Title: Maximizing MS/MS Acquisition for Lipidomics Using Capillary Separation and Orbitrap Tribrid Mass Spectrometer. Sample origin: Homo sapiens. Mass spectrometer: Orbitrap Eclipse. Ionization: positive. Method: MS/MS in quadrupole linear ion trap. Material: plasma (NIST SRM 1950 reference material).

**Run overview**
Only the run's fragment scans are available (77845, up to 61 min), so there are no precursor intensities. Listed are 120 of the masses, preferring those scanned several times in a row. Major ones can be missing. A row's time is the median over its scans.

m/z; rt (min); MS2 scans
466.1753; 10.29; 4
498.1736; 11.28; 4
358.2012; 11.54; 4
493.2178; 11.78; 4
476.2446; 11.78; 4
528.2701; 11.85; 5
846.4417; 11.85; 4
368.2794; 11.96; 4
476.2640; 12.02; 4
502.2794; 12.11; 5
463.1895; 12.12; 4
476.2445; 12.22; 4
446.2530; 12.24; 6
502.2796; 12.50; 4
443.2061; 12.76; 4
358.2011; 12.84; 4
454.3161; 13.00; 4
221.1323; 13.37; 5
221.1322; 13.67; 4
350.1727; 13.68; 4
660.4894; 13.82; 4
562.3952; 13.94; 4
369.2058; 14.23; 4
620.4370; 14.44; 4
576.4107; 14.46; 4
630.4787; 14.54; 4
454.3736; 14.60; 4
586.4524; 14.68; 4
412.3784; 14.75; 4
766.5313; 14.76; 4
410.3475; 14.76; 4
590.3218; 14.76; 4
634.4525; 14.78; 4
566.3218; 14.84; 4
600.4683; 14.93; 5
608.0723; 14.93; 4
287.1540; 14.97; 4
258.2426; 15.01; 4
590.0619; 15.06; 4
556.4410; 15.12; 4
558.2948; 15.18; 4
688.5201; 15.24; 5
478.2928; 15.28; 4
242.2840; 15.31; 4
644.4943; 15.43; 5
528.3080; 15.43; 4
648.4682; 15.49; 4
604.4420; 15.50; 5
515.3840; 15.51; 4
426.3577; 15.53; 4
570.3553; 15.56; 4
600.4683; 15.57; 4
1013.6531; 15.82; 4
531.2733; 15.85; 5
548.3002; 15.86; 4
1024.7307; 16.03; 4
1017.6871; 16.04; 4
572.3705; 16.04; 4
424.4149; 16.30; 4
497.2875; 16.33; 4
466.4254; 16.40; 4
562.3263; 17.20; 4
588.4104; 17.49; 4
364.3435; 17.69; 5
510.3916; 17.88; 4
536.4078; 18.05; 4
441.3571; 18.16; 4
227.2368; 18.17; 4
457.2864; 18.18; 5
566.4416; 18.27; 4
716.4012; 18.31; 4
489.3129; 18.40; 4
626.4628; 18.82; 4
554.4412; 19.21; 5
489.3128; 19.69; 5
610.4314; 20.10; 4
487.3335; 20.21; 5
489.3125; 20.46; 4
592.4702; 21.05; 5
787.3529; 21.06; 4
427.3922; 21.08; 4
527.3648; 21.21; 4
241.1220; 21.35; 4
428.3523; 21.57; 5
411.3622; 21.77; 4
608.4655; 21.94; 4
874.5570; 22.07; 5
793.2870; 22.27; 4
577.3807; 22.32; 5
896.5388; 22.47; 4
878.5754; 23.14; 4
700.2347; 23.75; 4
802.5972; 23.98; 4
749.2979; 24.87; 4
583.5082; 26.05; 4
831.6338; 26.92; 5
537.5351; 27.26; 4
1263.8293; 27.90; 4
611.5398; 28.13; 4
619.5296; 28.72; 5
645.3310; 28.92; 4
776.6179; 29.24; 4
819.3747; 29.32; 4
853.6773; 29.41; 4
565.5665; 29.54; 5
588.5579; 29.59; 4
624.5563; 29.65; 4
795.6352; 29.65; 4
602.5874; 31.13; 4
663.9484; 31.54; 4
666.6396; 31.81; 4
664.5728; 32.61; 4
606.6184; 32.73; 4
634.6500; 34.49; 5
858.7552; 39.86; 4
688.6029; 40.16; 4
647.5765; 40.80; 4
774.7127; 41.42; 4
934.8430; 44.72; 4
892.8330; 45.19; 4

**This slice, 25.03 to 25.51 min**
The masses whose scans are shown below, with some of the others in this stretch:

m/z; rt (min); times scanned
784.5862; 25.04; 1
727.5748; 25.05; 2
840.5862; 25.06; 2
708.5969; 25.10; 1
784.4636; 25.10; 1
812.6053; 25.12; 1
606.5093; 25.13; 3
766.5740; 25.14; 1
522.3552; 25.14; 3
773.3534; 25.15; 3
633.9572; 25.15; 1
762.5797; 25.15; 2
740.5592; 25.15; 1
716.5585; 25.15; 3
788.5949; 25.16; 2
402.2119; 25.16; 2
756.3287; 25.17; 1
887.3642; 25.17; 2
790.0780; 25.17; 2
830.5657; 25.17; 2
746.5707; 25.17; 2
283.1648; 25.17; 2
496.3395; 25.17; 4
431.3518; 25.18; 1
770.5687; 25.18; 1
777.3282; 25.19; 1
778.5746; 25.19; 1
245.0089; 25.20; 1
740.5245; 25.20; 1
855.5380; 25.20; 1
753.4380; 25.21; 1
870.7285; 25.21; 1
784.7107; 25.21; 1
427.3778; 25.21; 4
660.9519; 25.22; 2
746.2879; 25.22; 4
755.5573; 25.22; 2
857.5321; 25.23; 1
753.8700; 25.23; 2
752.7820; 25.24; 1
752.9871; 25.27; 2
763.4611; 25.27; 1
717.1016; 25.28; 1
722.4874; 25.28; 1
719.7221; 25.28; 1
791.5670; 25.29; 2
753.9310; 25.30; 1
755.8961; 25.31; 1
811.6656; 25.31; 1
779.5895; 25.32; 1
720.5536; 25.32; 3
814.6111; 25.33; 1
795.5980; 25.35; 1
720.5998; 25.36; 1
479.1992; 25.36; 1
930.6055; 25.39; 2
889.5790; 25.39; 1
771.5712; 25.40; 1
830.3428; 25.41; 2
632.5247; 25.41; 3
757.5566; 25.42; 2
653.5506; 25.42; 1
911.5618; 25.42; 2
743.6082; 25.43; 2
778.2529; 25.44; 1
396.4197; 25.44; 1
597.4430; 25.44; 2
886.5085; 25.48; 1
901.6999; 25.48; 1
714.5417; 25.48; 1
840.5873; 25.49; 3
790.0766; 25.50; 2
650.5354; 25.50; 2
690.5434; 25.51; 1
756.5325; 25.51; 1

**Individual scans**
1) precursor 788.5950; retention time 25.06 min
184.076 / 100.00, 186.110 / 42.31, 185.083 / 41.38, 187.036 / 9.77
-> Tentative composition C47H83NO6P+.
Peak assignments:
187.036 C4H12O6P+
185.083 C12H11NO+•
184.076 C12H10NO+

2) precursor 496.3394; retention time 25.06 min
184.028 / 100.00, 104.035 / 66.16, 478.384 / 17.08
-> The ion is C24H51NO7P+. Confidence 0.93.
Peak assignments:
184.028 C8H9O3P+•

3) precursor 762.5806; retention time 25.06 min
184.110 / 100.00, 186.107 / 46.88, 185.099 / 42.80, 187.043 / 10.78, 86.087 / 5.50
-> Tentative composition C45H81NO6P+. Another ion of the same compound would help confirm this.

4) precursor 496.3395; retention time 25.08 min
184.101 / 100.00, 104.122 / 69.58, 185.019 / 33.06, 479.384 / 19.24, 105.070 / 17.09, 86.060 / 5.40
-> The ion is C24H51NO7P+. This scan alone may not settle the call. Much of the strong signal is not assigned to this ion.

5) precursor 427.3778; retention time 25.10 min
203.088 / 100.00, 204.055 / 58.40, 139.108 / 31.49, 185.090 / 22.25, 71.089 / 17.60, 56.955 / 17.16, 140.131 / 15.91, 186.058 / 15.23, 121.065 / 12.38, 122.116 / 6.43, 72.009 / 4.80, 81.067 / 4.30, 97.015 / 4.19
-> The ion is C26H51O4+. This scan alone may not settle the call. Much of the strong signal is not assigned to this ion.

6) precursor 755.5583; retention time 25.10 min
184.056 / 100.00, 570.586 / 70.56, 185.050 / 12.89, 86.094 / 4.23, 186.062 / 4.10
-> Tentative composition C43H80O8P+. Another ion of the same compound would help confirm this.

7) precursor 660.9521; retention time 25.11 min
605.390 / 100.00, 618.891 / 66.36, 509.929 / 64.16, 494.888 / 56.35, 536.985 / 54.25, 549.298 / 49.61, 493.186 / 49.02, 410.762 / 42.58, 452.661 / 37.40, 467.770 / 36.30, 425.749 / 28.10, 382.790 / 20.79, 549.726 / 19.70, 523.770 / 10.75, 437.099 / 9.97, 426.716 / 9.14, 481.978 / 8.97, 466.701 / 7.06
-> Reads as inorganic or metal-containing ion. Confidence 0.65.

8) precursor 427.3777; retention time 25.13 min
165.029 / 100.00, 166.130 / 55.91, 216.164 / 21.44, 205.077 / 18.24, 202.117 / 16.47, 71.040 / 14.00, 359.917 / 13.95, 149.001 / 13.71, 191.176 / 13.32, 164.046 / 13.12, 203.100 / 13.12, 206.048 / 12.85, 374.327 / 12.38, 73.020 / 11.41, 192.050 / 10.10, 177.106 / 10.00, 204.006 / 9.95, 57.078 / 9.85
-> The ion is C26H51O4+. This scan alone may not settle the call. Much of the strong signal is not assigned to this ion.

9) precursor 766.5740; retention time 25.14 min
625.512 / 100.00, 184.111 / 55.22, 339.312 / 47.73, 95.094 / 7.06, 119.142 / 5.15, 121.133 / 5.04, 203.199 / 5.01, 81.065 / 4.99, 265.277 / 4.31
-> Tentative composition C44H81NO7P+. This scan alone may not settle the call. Confidence 0.88.
Peak assignments:
203.199 C12H27O2+
184.111 C13H14N+

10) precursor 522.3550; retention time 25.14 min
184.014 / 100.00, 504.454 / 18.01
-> The ion is C26H53NO7P+. This scan alone may not settle the call.

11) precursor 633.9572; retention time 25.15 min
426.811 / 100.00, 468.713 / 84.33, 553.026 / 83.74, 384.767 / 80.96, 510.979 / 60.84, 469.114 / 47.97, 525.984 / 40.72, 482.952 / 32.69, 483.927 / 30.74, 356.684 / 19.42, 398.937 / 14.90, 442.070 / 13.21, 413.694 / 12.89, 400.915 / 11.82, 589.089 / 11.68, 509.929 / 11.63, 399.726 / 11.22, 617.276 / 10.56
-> Reads as inorganic or metal-containing ion. Confidence 0.65.

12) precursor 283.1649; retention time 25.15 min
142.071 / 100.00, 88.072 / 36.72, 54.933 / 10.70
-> Tentative composition C14H23N2O4+. This scan alone may not settle the call. Much of the strong signal is not assigned to this ion.

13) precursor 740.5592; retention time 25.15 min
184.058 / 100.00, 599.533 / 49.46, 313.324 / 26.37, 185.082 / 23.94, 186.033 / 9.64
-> Tentative composition C42H79NO7P+.

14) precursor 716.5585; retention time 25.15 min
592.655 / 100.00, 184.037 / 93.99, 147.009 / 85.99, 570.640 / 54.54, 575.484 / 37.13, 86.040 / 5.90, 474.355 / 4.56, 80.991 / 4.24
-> Tentative composition C40H79NO7P+. This scan alone may not settle the call.

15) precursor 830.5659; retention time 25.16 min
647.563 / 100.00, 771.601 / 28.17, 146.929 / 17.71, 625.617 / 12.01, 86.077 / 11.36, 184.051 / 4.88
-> Ion C46H82NNaO8P+, likely [M+Na]+ of C46H82NO8P; structure open. Confidence 0.72. Likely class: Glycerophospholipids. This scan alone may not settle the call.

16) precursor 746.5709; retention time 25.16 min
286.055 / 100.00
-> Tentative composition C41H81NO8P+.

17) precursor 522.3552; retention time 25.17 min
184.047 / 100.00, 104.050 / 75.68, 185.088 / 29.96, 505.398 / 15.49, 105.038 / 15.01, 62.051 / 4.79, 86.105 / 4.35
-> The ion is C26H53NO7P+. This scan alone may not settle the call. Much of the strong signal is not assigned to this ion.

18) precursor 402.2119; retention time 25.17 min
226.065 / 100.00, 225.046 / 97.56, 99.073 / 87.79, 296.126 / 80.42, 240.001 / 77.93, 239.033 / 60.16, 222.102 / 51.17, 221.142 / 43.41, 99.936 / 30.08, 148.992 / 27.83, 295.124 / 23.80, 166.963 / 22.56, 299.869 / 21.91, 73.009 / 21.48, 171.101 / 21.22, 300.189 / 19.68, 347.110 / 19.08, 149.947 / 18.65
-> Reads as siloxane background ion. This scan alone may not settle the call. Confidence 0.93.

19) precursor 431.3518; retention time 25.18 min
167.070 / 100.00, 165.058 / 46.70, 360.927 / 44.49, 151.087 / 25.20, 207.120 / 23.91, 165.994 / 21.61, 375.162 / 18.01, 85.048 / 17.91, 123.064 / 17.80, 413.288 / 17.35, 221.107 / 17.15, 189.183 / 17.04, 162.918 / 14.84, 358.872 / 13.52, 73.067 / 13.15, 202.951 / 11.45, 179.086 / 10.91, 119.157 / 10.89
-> Tentative composition C28H47O3+. Much of the strong signal is not assigned to this ion.

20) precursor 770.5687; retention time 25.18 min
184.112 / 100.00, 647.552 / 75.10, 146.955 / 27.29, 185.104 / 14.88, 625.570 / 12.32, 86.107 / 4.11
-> Tentative composition C43H81NO8P+. Confidence 0.74.
Peak assignments:
647.552 C41H76O3P+
184.112 C13H14N+

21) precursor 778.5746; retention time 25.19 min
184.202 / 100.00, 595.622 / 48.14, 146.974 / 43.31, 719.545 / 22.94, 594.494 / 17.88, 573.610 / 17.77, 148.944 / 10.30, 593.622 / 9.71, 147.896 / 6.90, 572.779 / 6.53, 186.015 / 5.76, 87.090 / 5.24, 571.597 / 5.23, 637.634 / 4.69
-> Tentative composition C45H81NO7P+. Much of the strong signal is not assigned to this ion.

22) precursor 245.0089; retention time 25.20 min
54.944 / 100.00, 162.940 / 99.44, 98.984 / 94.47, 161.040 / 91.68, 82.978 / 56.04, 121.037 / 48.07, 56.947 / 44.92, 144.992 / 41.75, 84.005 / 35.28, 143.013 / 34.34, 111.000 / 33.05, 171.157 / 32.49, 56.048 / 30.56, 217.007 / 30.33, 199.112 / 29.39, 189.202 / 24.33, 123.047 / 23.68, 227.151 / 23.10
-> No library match. Formula: undetermined.

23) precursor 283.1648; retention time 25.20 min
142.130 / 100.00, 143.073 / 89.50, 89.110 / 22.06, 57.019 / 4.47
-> Tentative composition C14H23N2O4+. This scan alone may not settle the call. Much of the strong signal is not assigned to this ion.

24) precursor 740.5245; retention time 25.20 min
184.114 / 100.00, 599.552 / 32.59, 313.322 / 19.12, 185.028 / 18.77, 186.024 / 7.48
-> Tentative composition C41H75NO8P+. This scan alone may not settle the call. Much of the strong signal is not assigned to this ion.

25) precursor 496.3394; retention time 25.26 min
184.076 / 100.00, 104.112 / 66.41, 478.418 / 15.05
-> The ion is C24H51NO7P+. Confidence 0.99. Likely class: Glycerophospholipids.
Peak assignments:
184.076 C12H10NO+

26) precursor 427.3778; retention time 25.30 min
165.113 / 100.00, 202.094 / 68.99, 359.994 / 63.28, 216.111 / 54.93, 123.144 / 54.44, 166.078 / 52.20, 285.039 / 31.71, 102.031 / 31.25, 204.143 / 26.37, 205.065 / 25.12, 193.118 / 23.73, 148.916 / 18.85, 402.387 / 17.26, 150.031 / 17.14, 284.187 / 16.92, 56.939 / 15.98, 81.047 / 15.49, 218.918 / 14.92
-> The ion is C26H51O4+. This scan alone may not settle the call. Much of the strong signal is not assigned to this ion.

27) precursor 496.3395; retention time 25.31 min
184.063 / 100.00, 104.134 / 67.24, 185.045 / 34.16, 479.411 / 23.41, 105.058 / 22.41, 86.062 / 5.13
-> The ion is C24H51NO7P+. This scan alone may not settle the call.

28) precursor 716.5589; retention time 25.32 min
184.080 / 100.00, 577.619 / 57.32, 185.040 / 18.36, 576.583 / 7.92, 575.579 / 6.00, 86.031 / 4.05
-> Tentative composition C40H79NO7P+.

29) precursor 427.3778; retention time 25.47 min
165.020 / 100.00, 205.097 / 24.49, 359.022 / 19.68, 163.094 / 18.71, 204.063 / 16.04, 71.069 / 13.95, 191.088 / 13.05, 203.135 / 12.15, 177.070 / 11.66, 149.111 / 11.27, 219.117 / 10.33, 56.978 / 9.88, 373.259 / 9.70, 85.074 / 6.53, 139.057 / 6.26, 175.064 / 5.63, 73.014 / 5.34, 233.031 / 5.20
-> The ion is C26H51O4+. This scan alone may not settle the call. Much of the strong signal is not assigned to this ion.

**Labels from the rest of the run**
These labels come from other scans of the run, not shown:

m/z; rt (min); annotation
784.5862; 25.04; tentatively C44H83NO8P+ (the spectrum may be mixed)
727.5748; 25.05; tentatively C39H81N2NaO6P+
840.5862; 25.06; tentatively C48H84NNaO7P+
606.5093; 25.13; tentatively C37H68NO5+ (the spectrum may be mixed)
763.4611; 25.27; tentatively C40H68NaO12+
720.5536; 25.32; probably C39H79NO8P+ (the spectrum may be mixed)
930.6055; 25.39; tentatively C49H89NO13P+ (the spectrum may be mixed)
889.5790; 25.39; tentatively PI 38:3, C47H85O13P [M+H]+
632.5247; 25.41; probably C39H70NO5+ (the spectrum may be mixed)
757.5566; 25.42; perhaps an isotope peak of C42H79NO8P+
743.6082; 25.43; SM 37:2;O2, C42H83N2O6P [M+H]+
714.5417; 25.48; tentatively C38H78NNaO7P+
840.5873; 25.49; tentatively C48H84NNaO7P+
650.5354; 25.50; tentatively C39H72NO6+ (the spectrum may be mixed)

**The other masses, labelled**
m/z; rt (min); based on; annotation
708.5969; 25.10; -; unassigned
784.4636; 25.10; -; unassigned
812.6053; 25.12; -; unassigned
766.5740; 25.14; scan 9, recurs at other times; tentatively C44H81NO7P+ (perhaps background, or a peak's tail)
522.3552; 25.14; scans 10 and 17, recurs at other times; probably C26H53NO7P+ (perhaps background, or a peak's tail)
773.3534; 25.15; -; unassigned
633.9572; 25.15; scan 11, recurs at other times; probably an inorganic or metal-containing ion (perhaps background, or a peak's tail)
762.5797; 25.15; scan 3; tentatively C45H81NO6P+
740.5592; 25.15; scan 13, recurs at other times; tentatively C42H79NO7P+ (perhaps background, or a peak's tail)
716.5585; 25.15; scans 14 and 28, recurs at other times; tentatively C40H79NO7P+ (perhaps background, or a peak's tail)
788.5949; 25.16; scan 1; tentatively C47H83NO6P+
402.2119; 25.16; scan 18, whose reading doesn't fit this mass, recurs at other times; unassigned (perhaps background, or a peak's tail)
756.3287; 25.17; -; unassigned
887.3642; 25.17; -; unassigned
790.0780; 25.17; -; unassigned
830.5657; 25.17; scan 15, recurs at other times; probably C46H82NO8P [M+Na]+ (perhaps background, or a peak's tail)
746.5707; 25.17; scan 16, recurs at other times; tentatively C41H81NO8P+ (perhaps background, or a peak's tail)
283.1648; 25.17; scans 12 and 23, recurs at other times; tentatively C14H23N2O4+ (the spectrum may be mixed) (perhaps background, or a peak's tail)
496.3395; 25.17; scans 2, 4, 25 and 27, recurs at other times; C24H51NO7P+ (perhaps background, or a peak's tail)
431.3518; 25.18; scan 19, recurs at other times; tentatively C28H47O3+ (the spectrum may be mixed) (perhaps background, or a peak's tail)
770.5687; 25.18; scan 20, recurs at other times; tentatively C43H81NO8P+ (perhaps background, or a peak's tail)
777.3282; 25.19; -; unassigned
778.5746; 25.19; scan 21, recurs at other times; tentatively C45H81NO7P+ (the spectrum may be mixed) (perhaps background, or a peak's tail)
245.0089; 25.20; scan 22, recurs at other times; unassigned (perhaps background, or a peak's tail)
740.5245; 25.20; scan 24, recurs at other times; tentatively C41H75NO8P+ (the spectrum may be mixed) (perhaps background, or a peak's tail)
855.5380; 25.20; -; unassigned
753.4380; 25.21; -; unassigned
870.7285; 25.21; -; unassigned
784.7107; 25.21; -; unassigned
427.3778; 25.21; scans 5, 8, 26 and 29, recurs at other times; probably C26H51O4+ (the spectrum may be mixed) (perhaps background, or a peak's tail)
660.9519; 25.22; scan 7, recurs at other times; probably an inorganic or metal-containing ion (perhaps background, or a peak's tail)
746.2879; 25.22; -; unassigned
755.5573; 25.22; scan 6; tentatively C43H80O8P+
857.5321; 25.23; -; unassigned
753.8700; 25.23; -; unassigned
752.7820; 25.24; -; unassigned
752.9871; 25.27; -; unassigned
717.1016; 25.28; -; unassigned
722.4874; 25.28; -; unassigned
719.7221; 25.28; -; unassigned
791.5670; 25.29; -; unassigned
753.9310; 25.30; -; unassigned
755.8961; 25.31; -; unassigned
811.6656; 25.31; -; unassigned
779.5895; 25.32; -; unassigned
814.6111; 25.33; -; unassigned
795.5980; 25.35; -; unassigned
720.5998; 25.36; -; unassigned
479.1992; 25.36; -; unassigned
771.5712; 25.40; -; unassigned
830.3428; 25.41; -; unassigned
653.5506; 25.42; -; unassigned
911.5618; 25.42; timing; probably [M+Na]+ of the molecule that gives 889.5790 (tentatively PI 38:3)
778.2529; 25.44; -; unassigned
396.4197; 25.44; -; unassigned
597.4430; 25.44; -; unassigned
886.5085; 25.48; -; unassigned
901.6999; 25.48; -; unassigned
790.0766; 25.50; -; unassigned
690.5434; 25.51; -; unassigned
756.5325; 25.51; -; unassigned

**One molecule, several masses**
- At 25.39 min, 2 masses probably come from one molecule, tentatively PI 38:3 (C47H85O13P): 889.5790 [M+H]+ and 911.5618 [M+Na]+.